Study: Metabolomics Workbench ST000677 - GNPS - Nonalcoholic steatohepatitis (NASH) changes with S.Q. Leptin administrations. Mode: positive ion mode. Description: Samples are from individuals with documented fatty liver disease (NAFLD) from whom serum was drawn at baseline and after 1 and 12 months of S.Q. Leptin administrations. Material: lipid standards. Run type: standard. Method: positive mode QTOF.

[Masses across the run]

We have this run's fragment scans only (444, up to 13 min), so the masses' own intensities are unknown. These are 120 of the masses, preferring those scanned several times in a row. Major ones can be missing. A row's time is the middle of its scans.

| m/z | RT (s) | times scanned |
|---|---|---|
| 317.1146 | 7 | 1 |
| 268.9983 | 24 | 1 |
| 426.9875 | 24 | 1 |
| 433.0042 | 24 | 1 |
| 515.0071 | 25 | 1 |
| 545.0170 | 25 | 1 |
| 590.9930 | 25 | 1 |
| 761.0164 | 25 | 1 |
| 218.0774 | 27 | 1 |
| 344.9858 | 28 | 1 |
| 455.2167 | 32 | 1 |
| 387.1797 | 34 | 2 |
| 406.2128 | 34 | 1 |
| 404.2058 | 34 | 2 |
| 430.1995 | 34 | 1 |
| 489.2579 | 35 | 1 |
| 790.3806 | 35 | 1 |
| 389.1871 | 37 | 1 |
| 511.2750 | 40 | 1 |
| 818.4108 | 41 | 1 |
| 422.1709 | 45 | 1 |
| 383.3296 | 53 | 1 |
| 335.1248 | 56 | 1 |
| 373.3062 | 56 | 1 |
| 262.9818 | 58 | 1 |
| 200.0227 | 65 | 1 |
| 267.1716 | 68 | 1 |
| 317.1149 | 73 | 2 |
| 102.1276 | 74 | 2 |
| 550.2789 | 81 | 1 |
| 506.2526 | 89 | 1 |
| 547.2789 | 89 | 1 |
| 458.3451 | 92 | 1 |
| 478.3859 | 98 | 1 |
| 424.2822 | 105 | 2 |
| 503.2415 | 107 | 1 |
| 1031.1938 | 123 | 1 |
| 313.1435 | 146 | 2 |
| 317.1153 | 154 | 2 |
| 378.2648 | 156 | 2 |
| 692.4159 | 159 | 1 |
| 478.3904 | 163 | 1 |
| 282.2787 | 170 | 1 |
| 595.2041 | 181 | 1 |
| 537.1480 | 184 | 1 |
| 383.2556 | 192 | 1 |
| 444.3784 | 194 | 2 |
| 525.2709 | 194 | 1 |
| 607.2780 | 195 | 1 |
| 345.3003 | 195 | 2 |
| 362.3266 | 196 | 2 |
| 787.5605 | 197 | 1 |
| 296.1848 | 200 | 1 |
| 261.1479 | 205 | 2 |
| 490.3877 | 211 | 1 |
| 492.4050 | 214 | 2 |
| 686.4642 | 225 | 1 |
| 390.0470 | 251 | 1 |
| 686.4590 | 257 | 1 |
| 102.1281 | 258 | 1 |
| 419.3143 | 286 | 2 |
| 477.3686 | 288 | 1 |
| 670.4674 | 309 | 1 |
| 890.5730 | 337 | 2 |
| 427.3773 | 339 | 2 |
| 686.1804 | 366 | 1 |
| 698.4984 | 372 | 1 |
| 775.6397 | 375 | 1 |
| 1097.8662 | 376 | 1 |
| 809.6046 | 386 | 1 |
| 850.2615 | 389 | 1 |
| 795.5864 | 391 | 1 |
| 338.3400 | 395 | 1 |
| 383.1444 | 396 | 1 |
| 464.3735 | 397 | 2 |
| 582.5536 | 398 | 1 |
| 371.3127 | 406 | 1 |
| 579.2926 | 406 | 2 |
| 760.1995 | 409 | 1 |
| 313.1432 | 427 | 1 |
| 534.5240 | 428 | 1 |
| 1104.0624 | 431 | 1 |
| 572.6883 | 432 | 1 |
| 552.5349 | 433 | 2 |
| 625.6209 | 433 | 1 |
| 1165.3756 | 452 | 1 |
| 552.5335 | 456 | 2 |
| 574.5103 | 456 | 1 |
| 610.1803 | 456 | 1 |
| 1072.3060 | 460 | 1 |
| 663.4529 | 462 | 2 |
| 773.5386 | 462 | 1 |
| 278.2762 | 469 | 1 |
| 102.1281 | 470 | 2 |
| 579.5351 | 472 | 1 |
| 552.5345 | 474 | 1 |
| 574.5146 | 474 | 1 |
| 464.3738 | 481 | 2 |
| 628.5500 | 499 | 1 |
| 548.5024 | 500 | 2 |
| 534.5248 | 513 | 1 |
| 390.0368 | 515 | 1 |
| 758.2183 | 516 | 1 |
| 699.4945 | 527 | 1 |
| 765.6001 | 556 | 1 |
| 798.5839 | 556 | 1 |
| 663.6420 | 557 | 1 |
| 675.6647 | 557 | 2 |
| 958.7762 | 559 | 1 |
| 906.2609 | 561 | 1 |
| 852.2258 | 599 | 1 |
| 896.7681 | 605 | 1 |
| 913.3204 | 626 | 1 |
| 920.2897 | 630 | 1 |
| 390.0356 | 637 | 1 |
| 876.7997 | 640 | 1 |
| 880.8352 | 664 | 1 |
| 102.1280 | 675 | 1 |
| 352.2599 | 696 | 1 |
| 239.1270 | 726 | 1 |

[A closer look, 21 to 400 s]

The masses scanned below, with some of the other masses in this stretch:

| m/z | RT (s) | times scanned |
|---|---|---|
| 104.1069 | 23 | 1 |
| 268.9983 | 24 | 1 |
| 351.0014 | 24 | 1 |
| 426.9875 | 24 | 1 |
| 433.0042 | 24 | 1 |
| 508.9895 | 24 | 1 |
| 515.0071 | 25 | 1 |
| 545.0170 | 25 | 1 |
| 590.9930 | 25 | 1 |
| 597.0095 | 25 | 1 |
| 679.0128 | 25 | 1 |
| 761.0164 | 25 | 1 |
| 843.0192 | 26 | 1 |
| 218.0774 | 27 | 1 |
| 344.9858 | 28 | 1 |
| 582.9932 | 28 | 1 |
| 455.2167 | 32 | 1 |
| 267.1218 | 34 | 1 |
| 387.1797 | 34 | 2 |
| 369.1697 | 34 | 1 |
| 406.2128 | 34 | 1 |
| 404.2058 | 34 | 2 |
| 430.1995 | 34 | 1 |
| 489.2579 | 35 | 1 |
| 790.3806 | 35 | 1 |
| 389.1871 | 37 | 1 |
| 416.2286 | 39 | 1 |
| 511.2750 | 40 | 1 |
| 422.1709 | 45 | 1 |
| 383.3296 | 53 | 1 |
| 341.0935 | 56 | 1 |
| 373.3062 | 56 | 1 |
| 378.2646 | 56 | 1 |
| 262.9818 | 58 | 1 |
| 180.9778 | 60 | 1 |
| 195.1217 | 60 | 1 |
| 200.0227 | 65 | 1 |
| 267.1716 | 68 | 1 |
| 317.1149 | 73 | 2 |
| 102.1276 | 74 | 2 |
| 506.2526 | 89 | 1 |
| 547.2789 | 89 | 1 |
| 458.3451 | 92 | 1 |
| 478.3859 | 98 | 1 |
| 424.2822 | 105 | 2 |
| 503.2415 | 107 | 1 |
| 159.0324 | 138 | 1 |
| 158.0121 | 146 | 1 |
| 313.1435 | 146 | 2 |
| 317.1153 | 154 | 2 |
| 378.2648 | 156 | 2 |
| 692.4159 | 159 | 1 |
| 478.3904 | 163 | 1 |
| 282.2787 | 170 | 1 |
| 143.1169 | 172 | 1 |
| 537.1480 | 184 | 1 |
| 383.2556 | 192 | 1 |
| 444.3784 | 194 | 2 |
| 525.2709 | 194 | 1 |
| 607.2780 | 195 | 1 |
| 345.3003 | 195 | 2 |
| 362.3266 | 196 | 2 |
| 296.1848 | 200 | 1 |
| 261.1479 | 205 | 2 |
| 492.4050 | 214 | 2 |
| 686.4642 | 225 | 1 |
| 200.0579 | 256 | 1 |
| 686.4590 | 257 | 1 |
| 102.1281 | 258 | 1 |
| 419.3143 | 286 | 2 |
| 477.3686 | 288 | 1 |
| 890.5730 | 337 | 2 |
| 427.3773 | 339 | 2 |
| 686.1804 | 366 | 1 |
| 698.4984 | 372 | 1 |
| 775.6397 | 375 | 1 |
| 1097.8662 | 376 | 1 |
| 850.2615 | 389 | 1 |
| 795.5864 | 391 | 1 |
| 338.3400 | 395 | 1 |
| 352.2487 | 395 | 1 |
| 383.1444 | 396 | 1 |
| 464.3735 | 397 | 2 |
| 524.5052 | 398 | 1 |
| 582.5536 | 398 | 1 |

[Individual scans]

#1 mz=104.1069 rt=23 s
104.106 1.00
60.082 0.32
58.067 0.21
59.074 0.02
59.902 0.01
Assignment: Composition C5H14NO+; not identified further. Possibly formed in the source.

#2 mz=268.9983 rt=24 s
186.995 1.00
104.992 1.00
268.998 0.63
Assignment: Reads as salt cluster ion (C6H9O6Na4+).

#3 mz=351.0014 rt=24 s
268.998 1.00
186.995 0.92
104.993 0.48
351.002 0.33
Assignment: Reads as salt cluster ion (C8H12O8Na5+).

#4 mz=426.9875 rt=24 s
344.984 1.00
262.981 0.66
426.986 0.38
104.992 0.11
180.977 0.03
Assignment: Reads as inorganic or metal-containing ion.

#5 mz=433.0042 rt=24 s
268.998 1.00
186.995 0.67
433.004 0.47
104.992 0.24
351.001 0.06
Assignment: Reads as salt cluster ion (C10H15O10Na6+).

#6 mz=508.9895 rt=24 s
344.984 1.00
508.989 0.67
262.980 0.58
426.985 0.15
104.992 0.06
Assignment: Reads as inorganic or metal-containing ion.

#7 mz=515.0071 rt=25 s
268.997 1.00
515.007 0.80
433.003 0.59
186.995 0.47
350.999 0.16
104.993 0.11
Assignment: Reads as salt cluster ion (C12H18O12Na7+).

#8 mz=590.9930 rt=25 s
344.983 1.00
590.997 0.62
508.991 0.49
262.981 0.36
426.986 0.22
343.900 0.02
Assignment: Reads as inorganic or metal-containing ion.

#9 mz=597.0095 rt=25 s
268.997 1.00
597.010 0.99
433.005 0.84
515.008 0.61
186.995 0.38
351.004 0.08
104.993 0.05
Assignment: Reads as salt cluster ion (C14H21O14Na8+).

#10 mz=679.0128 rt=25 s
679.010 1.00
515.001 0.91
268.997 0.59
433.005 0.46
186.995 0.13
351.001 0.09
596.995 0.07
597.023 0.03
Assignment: Reads as salt cluster ion (C16H24O16Na9+).

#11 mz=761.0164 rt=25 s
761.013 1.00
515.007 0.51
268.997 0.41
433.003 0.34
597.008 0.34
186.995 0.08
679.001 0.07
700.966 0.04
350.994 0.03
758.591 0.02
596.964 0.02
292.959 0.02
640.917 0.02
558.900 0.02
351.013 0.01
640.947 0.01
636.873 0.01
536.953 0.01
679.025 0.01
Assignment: Reads as salt cluster ion (C18H27O18Na10+).

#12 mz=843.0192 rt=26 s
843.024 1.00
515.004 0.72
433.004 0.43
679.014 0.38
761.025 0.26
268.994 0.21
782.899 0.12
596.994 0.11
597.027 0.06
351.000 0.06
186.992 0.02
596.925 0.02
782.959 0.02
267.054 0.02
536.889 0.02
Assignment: Reads as salt cluster ion (C20H30O20Na11+).

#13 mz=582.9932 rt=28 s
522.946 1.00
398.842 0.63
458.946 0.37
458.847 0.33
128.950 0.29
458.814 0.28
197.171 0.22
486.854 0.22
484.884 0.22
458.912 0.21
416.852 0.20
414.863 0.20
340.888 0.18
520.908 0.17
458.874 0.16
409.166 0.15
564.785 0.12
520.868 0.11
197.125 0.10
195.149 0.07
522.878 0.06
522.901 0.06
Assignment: Reads as inorganic or metal-containing ion.

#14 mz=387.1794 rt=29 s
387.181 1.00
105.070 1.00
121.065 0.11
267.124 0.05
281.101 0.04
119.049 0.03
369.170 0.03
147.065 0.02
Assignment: Tentatively Cc1ccc(C2OC3COC(c4ccc(C)cc4)OC3C(C(O)CO)O2)cc1 (C22H26O6, [M+H]+). A better scan would help confirm this.
Structure candidates for C22H26O6 [M+H]+, most likely first: Cc1ccc(C2OC3COC(c4ccc(C)cc4)OC3C(C(O)CO)O2)cc1 0.51; Cc1ccccc1C1(C)OC2COC(c3ccccc3)OC2C(C(O)CO)O1 0.04; Cc1ccc(C2OCC(C3OC(c4ccc(C)cc4)OC3C(O)CO)O2)cc1 0.04; Cc1cccc(C2OC3COC(c4cccc(C)c4)OC3C(C(O)CO)O2)c1 0.03; none of these 0.38
Peaks: 105.070 C8H9+; 121.065 C8H9O+; 281.101 C14H17O6+ (loss of C8H10); 387.181 C22H27O6+ (precursor)

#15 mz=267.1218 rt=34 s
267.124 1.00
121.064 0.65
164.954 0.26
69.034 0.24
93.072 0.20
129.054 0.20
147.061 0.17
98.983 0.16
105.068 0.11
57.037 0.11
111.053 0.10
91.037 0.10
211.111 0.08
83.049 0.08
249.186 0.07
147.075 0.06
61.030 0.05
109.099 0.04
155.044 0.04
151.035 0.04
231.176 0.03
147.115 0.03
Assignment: Mass differences fit C6H10O4 to 121.064, C6H10O5 to 105.068. By mass alone: 69.034 C4H5O+.

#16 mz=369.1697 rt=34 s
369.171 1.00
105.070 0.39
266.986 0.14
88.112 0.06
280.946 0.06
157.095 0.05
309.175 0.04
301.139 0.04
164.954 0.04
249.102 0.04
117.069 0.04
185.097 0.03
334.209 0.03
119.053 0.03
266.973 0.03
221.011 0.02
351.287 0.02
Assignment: By mass alone: 117.069 C9H9+, 105.070 C8H9+, 88.112 C5H14N+.

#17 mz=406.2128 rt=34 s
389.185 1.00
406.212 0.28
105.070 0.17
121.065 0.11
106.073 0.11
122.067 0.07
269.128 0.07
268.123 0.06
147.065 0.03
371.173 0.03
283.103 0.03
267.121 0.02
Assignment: Tentative composition C22H30NO6+. What was isolated is the M+2 isotope of that ion.

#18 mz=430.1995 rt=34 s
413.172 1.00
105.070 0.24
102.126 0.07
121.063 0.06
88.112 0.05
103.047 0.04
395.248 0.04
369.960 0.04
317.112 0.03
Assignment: Mass differences fit NH3 to 413.172. By mass alone: 105.070 C8H9+, 88.112 C5H14N+.

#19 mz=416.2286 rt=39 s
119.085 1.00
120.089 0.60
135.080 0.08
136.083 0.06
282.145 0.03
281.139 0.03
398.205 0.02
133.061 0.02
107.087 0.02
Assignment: By mass alone: 119.085 C9H11+.

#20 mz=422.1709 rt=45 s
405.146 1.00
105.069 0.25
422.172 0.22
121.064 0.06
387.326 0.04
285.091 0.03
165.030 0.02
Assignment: By mass alone: 105.069 C8H9+. Formula candidates: C18H29N3NaO5S+, score 0.47; C21H29NO6P+, score 0.22; C20H25FN3O6+, score 0.20.

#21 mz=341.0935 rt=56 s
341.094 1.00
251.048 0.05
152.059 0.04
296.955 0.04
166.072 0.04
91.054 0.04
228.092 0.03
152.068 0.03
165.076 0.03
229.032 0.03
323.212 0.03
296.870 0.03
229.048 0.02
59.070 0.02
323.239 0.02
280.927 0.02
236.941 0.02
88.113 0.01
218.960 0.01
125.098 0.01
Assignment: By mass alone: 91.054 C7H7+, 88.113 C5H14N+.

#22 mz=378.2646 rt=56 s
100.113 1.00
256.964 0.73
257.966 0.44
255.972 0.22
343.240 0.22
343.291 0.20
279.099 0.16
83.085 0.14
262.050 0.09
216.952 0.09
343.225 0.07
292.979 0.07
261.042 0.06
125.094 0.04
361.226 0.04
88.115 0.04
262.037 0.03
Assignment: Tentative composition C22H36NO4+. A better scan would help confirm this.

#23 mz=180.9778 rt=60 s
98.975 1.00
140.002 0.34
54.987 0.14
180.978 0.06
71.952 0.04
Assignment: Reads as inorganic or metal-containing ion.

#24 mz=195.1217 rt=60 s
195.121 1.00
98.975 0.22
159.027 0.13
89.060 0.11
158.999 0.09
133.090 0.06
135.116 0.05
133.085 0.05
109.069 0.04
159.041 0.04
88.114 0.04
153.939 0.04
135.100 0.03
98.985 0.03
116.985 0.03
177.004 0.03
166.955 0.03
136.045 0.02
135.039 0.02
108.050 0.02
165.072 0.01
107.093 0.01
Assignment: Mass differences fit C2H4O2 to 135.100. By mass alone: 135.116 C10H15+, 135.100 C6H15O3+, 89.060 C4H9O2+.

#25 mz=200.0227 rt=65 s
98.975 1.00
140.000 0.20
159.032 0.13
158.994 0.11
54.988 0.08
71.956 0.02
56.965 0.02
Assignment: Reads as calcium adduct ion (CaC6H10NO4+).

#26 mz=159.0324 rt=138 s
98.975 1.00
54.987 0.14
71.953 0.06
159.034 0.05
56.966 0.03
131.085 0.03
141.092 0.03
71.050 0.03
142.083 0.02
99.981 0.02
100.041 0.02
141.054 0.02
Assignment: Reads as inorganic or metal-containing ion.

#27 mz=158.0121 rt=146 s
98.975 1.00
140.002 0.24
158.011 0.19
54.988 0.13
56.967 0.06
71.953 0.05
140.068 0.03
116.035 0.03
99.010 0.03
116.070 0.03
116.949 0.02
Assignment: Reads as inorganic or metal-containing ion.

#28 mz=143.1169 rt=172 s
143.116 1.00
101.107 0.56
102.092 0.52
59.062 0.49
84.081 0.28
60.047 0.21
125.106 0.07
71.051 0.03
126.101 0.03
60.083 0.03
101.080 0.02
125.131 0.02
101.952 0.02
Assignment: Tentative composition C7H15N2O+. This spectrum alone may not be enough to confirm it.
Peaks: 84.081 C5H10N+ (loss of C2H5NO); 101.107 C5H13N2+ (loss of C2H2O); 102.092 C5H12NO+ (loss of C2H3N); 125.106 C7H13N2+ (loss of H2O); 143.116 C7H15N2O+ (precursor)

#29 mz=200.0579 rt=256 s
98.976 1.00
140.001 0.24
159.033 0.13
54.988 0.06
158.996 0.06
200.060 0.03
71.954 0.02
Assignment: Reads as calcium adduct ion (CaC7H14NO3+).

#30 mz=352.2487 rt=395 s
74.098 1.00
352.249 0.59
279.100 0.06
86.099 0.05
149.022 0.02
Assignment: Composition C20H34NO4+; not identified further. A better scan would help confirm this.

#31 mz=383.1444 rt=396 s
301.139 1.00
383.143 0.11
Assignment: Tentative composition C20H24NaO6+.
Peaks: 301.139 C16H22NaO4+ (loss of C4H2O2); 383.143 C20H24NaO6+ (precursor)

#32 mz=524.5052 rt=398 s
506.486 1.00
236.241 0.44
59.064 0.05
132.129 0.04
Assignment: Tentative composition C33H66NO3+. A better scan would help confirm this. Much of the strong signal is not assigned to this ion.

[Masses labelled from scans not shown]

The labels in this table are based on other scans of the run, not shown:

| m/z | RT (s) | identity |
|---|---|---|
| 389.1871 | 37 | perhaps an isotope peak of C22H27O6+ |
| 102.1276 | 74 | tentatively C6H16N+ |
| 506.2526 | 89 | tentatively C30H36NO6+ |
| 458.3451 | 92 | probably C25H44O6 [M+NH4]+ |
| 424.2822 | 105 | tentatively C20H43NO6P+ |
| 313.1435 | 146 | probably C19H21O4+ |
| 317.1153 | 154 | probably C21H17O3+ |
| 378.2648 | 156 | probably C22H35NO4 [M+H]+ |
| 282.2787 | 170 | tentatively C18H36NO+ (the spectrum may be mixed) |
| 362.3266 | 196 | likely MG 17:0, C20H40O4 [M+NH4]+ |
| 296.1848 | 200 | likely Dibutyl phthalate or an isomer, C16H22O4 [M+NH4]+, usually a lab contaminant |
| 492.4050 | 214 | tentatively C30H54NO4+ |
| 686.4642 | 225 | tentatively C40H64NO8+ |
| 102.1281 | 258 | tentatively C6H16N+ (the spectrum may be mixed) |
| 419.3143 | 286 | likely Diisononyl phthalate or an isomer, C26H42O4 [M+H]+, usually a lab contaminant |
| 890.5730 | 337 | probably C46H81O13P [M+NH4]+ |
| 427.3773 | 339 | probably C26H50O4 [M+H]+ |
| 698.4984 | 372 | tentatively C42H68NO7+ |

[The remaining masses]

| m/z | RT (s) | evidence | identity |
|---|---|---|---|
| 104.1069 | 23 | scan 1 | probably C5H14NO+ |
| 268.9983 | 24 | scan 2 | probably a salt cluster ion |
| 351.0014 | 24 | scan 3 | probably a salt cluster ion |
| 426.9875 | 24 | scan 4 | probably an inorganic or metal-containing ion |
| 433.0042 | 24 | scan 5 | probably a salt cluster ion |
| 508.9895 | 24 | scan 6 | probably an inorganic or metal-containing ion |
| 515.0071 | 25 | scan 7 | probably a salt cluster ion |
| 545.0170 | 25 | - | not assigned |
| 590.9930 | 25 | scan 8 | probably an inorganic or metal-containing ion |
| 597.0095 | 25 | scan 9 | probably a salt cluster ion |
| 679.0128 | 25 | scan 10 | probably a salt cluster ion |
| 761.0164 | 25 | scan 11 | probably a salt cluster ion |
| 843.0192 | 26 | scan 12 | probably a salt cluster ion |
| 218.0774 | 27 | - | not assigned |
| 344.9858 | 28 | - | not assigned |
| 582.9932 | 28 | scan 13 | probably an inorganic or metal-containing ion |
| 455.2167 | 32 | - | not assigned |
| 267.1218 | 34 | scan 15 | not assigned |
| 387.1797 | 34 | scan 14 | tentatively Cc1ccc(C2OC3COC(c4ccc(C)cc4)OC3C(C(O)CO)O2)cc1, C22H26O6 [M+H]+ |
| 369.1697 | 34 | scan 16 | not assigned |
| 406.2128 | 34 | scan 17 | perhaps an isotope peak of C22H30NO6+ |
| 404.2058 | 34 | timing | probably [M+NH4]+ of the molecule that gives 387.1797 (C22H26O6) |
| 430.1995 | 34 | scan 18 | not assigned |
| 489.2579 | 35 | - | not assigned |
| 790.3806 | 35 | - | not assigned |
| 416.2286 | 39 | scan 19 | not assigned |
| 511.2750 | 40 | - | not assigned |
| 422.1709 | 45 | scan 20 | not assigned |
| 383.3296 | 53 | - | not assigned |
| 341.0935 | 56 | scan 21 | not assigned |
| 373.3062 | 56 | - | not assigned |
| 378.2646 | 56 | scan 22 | tentatively C22H36NO4+ |
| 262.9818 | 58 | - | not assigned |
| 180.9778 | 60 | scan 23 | probably an inorganic or metal-containing ion |
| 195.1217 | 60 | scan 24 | not assigned |
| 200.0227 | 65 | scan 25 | probably a calcium adduct ion |
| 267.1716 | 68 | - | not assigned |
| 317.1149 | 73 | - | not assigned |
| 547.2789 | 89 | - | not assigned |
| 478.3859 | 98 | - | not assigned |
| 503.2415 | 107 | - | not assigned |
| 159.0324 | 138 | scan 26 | probably an inorganic or metal-containing ion |
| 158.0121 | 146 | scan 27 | probably an inorganic or metal-containing ion |
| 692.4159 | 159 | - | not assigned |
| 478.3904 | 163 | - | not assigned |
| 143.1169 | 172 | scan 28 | tentatively C7H15N2O+ |
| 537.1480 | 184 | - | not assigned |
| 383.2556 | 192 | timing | probably [M+K]+ of the molecule that gives 362.3266 (likely MG 17:0) |
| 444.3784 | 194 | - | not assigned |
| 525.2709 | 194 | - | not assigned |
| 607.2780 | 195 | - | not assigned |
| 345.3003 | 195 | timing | probably [M+H]+ of the molecule that gives 362.3266 (likely MG 17:0) |
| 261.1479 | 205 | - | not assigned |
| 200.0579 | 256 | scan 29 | probably a calcium adduct ion |
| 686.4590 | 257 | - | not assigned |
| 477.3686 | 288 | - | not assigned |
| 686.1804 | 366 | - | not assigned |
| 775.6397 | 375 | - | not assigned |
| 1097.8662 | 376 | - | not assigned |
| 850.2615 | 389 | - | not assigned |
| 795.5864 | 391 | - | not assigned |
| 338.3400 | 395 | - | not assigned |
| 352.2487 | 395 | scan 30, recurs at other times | probably C20H34NO4+ (perhaps background, or a peak's tail) |
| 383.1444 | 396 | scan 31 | tentatively C20H24NaO6+ |
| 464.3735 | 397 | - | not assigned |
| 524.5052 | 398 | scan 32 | tentatively C33H66NO3+ (the spectrum may be mixed) |
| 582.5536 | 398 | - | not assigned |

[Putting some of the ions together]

- At 34 s, 2 masses probably come from one molecule, tentatively Cc1ccc(C2OC3COC(c4ccc(C)cc4)OC3C(C(O)CO)O2)cc1 (C22H26O6): 387.1797 [M+H]+ and 404.2058 [M+NH4]+.
- At 196 s, 3 masses probably come from one molecule, likely MG 17:0 (C20H40O4): 362.3266 [M+NH4]+, 345.3003 [M+H]+ and 383.2556 [M+K]+.